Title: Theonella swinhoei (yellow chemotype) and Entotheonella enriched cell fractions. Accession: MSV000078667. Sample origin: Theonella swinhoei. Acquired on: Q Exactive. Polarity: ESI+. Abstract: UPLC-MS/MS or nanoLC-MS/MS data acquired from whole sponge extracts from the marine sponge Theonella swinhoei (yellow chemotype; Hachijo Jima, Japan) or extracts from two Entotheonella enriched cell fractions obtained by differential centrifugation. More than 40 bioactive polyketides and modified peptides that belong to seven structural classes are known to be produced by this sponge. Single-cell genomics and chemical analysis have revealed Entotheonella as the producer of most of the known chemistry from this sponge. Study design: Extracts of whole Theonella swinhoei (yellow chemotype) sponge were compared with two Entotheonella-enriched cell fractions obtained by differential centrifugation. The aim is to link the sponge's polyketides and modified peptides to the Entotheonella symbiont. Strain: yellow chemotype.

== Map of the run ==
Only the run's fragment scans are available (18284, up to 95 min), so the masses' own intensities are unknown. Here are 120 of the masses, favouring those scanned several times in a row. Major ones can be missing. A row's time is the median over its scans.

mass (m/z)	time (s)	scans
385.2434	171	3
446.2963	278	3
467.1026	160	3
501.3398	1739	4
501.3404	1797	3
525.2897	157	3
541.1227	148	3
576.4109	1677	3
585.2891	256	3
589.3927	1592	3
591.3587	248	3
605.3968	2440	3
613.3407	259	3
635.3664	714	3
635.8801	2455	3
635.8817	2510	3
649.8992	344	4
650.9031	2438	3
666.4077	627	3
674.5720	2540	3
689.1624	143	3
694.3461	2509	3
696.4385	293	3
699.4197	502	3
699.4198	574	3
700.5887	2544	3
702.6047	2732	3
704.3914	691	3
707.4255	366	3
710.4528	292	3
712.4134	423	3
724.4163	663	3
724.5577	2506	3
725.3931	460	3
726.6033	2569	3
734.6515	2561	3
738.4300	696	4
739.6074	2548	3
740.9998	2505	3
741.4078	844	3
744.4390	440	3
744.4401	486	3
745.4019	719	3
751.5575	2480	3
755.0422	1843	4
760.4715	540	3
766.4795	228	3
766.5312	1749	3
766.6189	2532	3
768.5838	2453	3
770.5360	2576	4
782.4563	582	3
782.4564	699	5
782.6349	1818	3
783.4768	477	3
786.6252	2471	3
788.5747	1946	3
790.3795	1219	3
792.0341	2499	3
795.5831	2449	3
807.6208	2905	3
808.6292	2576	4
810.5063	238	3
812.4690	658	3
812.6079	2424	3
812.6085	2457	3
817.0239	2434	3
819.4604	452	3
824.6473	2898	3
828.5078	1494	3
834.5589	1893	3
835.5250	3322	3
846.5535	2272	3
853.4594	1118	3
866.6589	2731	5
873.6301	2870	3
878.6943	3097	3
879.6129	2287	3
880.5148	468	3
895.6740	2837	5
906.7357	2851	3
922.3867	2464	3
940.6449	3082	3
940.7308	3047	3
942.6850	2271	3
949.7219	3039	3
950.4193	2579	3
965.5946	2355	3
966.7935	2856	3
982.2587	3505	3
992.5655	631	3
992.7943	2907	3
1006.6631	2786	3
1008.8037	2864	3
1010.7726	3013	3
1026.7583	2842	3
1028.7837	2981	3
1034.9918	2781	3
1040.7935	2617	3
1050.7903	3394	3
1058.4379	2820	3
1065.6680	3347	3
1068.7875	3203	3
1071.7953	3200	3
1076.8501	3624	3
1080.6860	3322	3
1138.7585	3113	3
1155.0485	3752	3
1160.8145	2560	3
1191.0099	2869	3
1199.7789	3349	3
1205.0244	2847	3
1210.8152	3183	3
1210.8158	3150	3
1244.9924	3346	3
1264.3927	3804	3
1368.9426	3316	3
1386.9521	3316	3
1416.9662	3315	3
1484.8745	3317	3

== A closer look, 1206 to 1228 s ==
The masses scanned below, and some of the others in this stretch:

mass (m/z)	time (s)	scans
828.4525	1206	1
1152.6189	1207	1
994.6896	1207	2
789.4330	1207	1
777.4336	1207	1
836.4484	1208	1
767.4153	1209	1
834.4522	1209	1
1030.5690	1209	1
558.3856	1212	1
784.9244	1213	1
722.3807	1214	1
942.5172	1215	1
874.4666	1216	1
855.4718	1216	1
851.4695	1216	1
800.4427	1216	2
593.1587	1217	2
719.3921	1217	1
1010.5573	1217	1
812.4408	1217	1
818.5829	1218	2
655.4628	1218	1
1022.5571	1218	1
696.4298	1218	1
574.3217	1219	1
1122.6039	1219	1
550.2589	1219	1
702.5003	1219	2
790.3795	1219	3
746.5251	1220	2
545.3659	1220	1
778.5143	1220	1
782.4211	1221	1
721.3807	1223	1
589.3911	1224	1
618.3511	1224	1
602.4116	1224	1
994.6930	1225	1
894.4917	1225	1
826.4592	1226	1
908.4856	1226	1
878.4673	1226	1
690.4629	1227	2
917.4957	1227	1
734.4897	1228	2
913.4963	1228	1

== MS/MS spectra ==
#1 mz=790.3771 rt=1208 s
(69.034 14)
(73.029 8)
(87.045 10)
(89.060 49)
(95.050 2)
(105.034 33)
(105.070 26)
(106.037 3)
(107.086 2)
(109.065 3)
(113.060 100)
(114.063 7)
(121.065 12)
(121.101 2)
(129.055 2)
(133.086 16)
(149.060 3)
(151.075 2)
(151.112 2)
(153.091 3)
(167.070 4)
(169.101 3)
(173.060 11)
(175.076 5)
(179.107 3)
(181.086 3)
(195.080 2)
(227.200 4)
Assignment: Small ions: 89.060 C4H9O2+, 87.045 C4H7O2+, 73.029 C3H5O2+. Commonly read as 89.060 (polyethylene glycol unit), though other structures fit.

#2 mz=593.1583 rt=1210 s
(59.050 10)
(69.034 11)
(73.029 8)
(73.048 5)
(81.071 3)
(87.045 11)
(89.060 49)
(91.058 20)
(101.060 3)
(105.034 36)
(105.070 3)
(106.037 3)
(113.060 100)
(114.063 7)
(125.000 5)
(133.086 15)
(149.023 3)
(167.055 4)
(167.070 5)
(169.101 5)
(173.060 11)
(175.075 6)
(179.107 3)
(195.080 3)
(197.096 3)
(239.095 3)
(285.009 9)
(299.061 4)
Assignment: Small ions: 89.060 C4H9O2+, 87.045 C4H7O2+, 73.029 C3H5O2+, 59.050 C3H7O+. Commonly read as 89.060 (polyethylene glycol unit), though other structures fit.

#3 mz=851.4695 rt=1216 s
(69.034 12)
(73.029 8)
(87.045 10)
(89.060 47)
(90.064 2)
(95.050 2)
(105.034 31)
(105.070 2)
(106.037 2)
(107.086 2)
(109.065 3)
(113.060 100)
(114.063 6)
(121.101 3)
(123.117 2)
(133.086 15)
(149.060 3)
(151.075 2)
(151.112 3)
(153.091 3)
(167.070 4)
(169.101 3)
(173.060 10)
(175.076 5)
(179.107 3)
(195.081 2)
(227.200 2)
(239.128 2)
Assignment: Small ions: 89.060 C4H9O2+, 87.045 C4H7O2+, 73.029 C3H5O2+. Commonly read as 89.060 (polyethylene glycol unit), though other structures fit.

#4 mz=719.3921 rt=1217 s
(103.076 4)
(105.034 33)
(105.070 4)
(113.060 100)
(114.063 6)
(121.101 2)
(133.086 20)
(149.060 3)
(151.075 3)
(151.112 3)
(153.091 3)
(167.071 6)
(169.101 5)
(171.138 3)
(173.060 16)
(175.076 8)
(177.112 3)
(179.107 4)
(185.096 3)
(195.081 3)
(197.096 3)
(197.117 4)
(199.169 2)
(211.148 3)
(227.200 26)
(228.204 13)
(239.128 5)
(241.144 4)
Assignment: Candidate ion formulas, none certain: C46H55O7+, score 0.10.

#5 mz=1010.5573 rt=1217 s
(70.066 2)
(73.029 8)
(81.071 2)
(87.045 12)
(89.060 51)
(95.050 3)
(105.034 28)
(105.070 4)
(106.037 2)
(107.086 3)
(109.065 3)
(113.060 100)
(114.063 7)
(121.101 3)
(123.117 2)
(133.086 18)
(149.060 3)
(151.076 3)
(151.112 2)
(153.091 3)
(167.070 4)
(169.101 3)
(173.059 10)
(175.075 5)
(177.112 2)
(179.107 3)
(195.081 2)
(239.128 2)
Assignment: Small ions: 89.060 C4H9O2+, 87.045 C4H7O2+, 73.029 C3H5O2+. Commonly read as 89.060 (polyethylene glycol unit), though other structures fit.

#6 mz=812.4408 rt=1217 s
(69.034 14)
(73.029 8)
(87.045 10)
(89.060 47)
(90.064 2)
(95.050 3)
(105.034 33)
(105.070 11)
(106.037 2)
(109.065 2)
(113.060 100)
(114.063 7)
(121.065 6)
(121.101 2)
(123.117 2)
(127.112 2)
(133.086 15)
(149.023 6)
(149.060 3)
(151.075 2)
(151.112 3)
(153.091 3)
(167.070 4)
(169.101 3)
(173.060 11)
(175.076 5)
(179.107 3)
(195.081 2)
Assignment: Small ions: 89.060 C4H9O2+, 87.045 C4H7O2+, 73.029 C3H5O2+. Commonly read as 89.060 (polyethylene glycol unit), though other structures fit.

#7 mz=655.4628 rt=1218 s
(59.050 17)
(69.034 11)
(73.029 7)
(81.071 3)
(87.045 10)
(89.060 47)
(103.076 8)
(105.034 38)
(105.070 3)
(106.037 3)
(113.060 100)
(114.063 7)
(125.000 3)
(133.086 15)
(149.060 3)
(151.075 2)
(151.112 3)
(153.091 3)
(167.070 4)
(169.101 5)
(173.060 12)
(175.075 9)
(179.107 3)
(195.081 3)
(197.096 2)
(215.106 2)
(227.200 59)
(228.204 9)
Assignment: Tentative composition C33H67O12+. This ion alone may not settle the call. Estimated probability 0.69.
Peaks:
- m/z 227.200 C14H27O2+
- m/z 175.075 C11H11O2+
- m/z 169.101 C13H13+
- m/z 113.060 C6H9O2+
- m/z 105.034 C7H5O+
- m/z 103.076 C5H11O2+
- m/z 89.060 C4H9O2+
- m/z 87.045 C4H7O2+
- m/z 73.029 C3H5O2+
- m/z 69.034 C4H5O+
- m/z 59.050 C3H7O+

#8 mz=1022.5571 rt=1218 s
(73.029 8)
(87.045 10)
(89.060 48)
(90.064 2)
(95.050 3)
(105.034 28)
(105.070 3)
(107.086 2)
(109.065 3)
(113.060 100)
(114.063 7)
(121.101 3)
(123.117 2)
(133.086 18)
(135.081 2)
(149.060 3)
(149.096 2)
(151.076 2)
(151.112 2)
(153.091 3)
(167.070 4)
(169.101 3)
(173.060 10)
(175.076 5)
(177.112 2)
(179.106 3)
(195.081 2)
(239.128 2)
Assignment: Small ions: 89.060 C4H9O2+, 87.045 C4H7O2+, 73.029 C3H5O2+. Commonly read as 89.060 (polyethylene glycol unit), though other structures fit.

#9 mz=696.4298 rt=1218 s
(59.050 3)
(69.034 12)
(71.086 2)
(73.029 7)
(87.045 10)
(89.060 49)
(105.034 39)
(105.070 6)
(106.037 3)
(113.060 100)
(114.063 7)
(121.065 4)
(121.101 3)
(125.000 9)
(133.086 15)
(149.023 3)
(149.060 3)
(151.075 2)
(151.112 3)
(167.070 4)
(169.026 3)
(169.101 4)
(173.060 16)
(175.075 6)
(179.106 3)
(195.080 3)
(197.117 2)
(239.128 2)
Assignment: Small ions: 89.060 C4H9O2+, 87.045 C4H7O2+, 73.029 C3H5O2+. Commonly read as 89.060 (polyethylene glycol unit), though other structures fit.

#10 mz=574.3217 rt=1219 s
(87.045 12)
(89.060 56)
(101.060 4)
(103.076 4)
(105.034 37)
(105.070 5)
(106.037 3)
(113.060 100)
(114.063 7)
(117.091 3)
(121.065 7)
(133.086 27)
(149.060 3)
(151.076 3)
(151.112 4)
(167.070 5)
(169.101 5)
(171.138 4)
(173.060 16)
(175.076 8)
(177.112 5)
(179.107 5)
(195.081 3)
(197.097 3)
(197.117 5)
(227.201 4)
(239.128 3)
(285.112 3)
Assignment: Tentative composition C28H48NO11+. This spectrum alone may not be enough to confirm it. Estimated probability 0.52.
Peaks:
- m/z 227.201 C14H27O2+
- m/z 197.117 C11H17O3+
- m/z 179.107 C11H15O2+
- m/z 177.112 C8H17O4+
- m/z 175.076 C11H11O2+
- m/z 169.101 C13H13+
- m/z 167.070 C9H11O3+
- m/z 151.112 C10H15O+
- m/z 121.065 C8H9O+
- m/z 113.060 C6H9O2+
- m/z 105.070 C8H9+
- m/z 105.034 C7H5O+
- m/z 89.060 C4H9O2+
- m/z 87.045 C4H7O2+

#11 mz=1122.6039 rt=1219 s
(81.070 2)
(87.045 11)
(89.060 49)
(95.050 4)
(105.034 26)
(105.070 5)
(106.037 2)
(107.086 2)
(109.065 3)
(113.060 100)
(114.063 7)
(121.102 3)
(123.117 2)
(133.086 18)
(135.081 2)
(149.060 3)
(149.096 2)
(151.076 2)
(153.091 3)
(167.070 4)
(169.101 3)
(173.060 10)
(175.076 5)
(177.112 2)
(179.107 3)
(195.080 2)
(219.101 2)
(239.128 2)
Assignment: Small ions: 89.060 C4H9O2+, 87.045 C4H7O2+. Commonly read as 89.060 (polyethylene glycol unit), though other structures fit.

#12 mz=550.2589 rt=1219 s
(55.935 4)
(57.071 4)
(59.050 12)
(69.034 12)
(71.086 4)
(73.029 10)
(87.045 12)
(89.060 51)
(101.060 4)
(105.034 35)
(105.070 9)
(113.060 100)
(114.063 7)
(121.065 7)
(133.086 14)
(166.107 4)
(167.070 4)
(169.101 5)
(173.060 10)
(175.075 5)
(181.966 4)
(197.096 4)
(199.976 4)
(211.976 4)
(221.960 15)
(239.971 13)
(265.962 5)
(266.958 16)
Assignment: Small ions: 89.060 C4H9O2+, 87.045 C4H7O2+, 73.029 C3H5O2+, 59.050 C3H7O+. Commonly read as 89.060 (polyethylene glycol unit), though other structures fit.

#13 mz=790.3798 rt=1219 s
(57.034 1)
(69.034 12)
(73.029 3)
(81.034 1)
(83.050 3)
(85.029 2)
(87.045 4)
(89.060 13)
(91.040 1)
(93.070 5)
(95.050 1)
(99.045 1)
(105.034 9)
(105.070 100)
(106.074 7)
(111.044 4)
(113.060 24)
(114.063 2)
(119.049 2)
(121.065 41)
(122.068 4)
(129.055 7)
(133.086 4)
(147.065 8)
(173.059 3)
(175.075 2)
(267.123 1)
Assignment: Tentative composition C44H56NO12+. This ion alone may not settle the call. Estimated probability 0.73.
Peaks:
- m/z 147.065 C6H11O4+
- m/z 129.055 C6H9O3+
- m/z 121.065 C8H9O+
- m/z 113.060 C6H9O2+
- m/z 105.070 C8H9+
- m/z 105.034 C7H5O+
- m/z 93.070 C7H9+
- m/z 69.034 C4H5O+

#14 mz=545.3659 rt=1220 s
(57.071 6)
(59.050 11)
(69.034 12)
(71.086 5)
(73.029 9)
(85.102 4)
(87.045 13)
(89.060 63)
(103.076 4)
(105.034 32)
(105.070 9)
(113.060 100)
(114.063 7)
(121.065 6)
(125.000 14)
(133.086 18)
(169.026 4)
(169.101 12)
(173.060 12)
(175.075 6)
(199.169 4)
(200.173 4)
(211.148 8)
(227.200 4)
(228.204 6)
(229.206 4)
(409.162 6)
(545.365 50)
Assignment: Tentative composition C27H54NaO9+. This spectrum alone may not be enough to confirm it. Estimated probability 0.55.
Peaks:
- m/z 545.365 precursor
- m/z 227.200 C14H27O2+
- m/z 199.169 C12H23O2+
- m/z 121.065 C8H9O+
- m/z 113.060 C6H9O2+
- m/z 105.070 C8H9+
- m/z 105.034 C7H5O+
- m/z 89.060 C4H9O2+
- m/z 87.045 C4H7O2+
- m/z 85.102 C6H13+
- m/z 73.029 C3H5O2+
- m/z 71.086 C5H11+
- m/z 69.034 C4H5O+
- m/z 59.050 C3H7O+
- m/z 57.071 C4H9+
Ranked candidates for C27H54O9 [M+Na]+:
- CCCCCCCCCCCCCOCCOCCOCCOCCOCCOCCOCC(=O)O (0.37)
- none of these (0.63)

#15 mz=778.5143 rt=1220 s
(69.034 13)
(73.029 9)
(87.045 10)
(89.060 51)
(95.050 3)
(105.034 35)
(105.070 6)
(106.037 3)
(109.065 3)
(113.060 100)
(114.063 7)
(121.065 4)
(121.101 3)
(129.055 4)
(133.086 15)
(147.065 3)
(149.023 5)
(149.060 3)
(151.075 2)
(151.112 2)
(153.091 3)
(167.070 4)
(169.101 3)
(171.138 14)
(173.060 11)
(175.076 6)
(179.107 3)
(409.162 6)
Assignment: Small ions: 89.060 C4H9O2+, 87.045 C4H7O2+, 73.029 C3H5O2+. Commonly read as 89.060 (polyethylene glycol unit), though other structures fit.

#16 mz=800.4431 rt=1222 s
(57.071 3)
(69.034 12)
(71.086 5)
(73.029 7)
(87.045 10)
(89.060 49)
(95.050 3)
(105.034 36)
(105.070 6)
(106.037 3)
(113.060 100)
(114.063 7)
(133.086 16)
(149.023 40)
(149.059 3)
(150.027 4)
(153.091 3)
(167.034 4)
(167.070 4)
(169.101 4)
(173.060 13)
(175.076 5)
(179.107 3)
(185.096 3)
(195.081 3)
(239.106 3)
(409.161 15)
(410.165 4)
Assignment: Small ions: 89.060 C4H9O2+, 87.045 C4H7O2+, 73.029 C3H5O2+, 71.086 C5H11+. Commonly read as 89.060 (polyethylene glycol unit), though other structures fit.

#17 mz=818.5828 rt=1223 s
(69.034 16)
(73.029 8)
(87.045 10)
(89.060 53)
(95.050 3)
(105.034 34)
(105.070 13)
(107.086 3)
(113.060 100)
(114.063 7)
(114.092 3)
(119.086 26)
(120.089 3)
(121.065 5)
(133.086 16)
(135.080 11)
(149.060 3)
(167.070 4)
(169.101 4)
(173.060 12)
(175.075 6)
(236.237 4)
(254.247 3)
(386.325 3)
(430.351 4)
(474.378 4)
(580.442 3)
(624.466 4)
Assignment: Small ions: 89.060 C4H9O2+, 87.045 C4H7O2+, 73.029 C3H5O2+. Commonly read as 89.060 (polyethylene glycol unit), though other structures fit.

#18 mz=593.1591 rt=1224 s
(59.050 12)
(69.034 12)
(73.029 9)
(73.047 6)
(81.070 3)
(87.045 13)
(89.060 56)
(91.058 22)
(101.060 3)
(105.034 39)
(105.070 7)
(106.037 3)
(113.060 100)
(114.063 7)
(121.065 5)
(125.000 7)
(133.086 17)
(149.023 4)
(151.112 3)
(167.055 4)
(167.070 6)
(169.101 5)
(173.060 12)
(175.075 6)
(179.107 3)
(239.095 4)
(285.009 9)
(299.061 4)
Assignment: Small ions: 89.060 C4H9O2+, 87.045 C4H7O2+, 73.029 C3H5O2+, 59.050 C3H7O+. Commonly read as 89.060 (polyethylene glycol unit), though other structures fit.

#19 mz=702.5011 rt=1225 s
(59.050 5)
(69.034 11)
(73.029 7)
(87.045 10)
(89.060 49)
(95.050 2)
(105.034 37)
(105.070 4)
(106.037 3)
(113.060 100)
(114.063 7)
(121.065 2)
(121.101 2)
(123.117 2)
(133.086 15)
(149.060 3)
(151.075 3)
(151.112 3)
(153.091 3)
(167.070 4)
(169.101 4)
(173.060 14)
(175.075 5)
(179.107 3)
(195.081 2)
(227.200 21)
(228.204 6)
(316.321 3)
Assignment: [M+NH4]+ of C34H68O13; probably CCCCCCCCCCCC(=O)OCCOCCOCCOCCOCCOCCOCCOCCOCCOCCOCCO or a near isomer. Estimated probability 0.71.
Peaks:
- m/z 227.200 C14H27O2+
- m/z 175.075 C11H11O2+
- m/z 169.101 C13H13+
- m/z 167.070 C9H11O3+
- m/z 113.060 C6H9O2+
- m/z 105.034 C7H5O+
- m/z 89.060 C4H9O2+
- m/z 87.045 C4H7O2+
- m/z 73.029 C3H5O2+
- m/z 69.034 C4H5O+
- m/z 59.050 C3H7O+

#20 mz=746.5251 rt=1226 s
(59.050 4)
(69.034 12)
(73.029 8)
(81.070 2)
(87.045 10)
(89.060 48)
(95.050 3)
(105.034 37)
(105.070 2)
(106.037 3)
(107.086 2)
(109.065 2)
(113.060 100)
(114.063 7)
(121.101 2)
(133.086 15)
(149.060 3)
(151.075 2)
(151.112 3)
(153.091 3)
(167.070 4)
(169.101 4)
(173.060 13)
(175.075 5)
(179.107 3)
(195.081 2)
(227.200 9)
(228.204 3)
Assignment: Tentative composition C36H76NO14+. Estimated probability 0.69.
Peaks:
- m/z 227.200 C14H27O2+
- m/z 175.075 C11H11O2+
- m/z 167.070 C9H11O3+
- m/z 113.060 C6H9O2+
- m/z 105.034 C7H5O+
- m/z 89.060 C4H9O2+
- m/z 87.045 C4H7O2+
- m/z 73.029 C3H5O2+
- m/z 69.034 C4H5O+
- m/z 59.050 C3H7O+
Ranked candidates for C36H72O14 [M+NH4]+:
- CCCCCCCCCCCC(=O)OCCOCCOCCOCCOCCOCCOCCOCCOCCOCCOCCOCCO (0.34)
- none of these (0.66)

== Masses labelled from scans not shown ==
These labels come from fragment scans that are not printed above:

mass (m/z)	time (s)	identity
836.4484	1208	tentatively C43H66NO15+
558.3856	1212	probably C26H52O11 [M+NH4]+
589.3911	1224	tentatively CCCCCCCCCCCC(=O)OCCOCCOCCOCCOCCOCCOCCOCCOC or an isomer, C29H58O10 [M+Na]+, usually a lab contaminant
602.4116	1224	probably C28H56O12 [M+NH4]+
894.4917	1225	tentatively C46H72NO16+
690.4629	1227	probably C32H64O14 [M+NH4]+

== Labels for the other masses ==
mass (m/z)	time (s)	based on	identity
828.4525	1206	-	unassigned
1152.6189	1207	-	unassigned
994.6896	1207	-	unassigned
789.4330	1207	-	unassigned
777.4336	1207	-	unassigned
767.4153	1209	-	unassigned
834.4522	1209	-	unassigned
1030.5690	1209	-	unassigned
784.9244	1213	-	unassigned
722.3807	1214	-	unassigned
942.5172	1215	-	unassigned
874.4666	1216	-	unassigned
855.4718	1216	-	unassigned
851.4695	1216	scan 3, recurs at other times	unassigned (perhaps background, or a peak's tail)
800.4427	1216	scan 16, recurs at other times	unassigned (perhaps background, or a peak's tail)
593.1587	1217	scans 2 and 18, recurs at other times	unassigned (perhaps background, or a peak's tail)
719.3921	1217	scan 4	unassigned
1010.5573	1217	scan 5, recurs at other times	unassigned (perhaps background, or a peak's tail)
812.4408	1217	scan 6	unassigned
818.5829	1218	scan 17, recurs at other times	unassigned (perhaps background, or a peak's tail)
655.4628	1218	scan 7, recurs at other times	tentatively C33H67O12+ (perhaps background, or a peak's tail)
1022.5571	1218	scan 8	unassigned
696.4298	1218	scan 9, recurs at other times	unassigned (perhaps background, or a peak's tail)
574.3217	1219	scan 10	tentatively C28H48NO11+
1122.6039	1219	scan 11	unassigned
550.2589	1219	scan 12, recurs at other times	unassigned (perhaps background, or a peak's tail)
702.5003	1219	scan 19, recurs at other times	likely CCCCCCCCCCCC(=O)OCCOCCOCCOCCOCCOCCOCCOCCOCCOCCOCCO or an isomer, C34H68O13 [M+NH4]+, usually a lab contaminant (perhaps background, or a peak's tail)
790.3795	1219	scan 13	tentatively C44H56NO12+
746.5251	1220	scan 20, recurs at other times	tentatively C36H76NO14+ (perhaps background, or a peak's tail)
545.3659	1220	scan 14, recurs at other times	tentatively C27H54NaO9+ (perhaps background, or a peak's tail)
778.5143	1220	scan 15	unassigned
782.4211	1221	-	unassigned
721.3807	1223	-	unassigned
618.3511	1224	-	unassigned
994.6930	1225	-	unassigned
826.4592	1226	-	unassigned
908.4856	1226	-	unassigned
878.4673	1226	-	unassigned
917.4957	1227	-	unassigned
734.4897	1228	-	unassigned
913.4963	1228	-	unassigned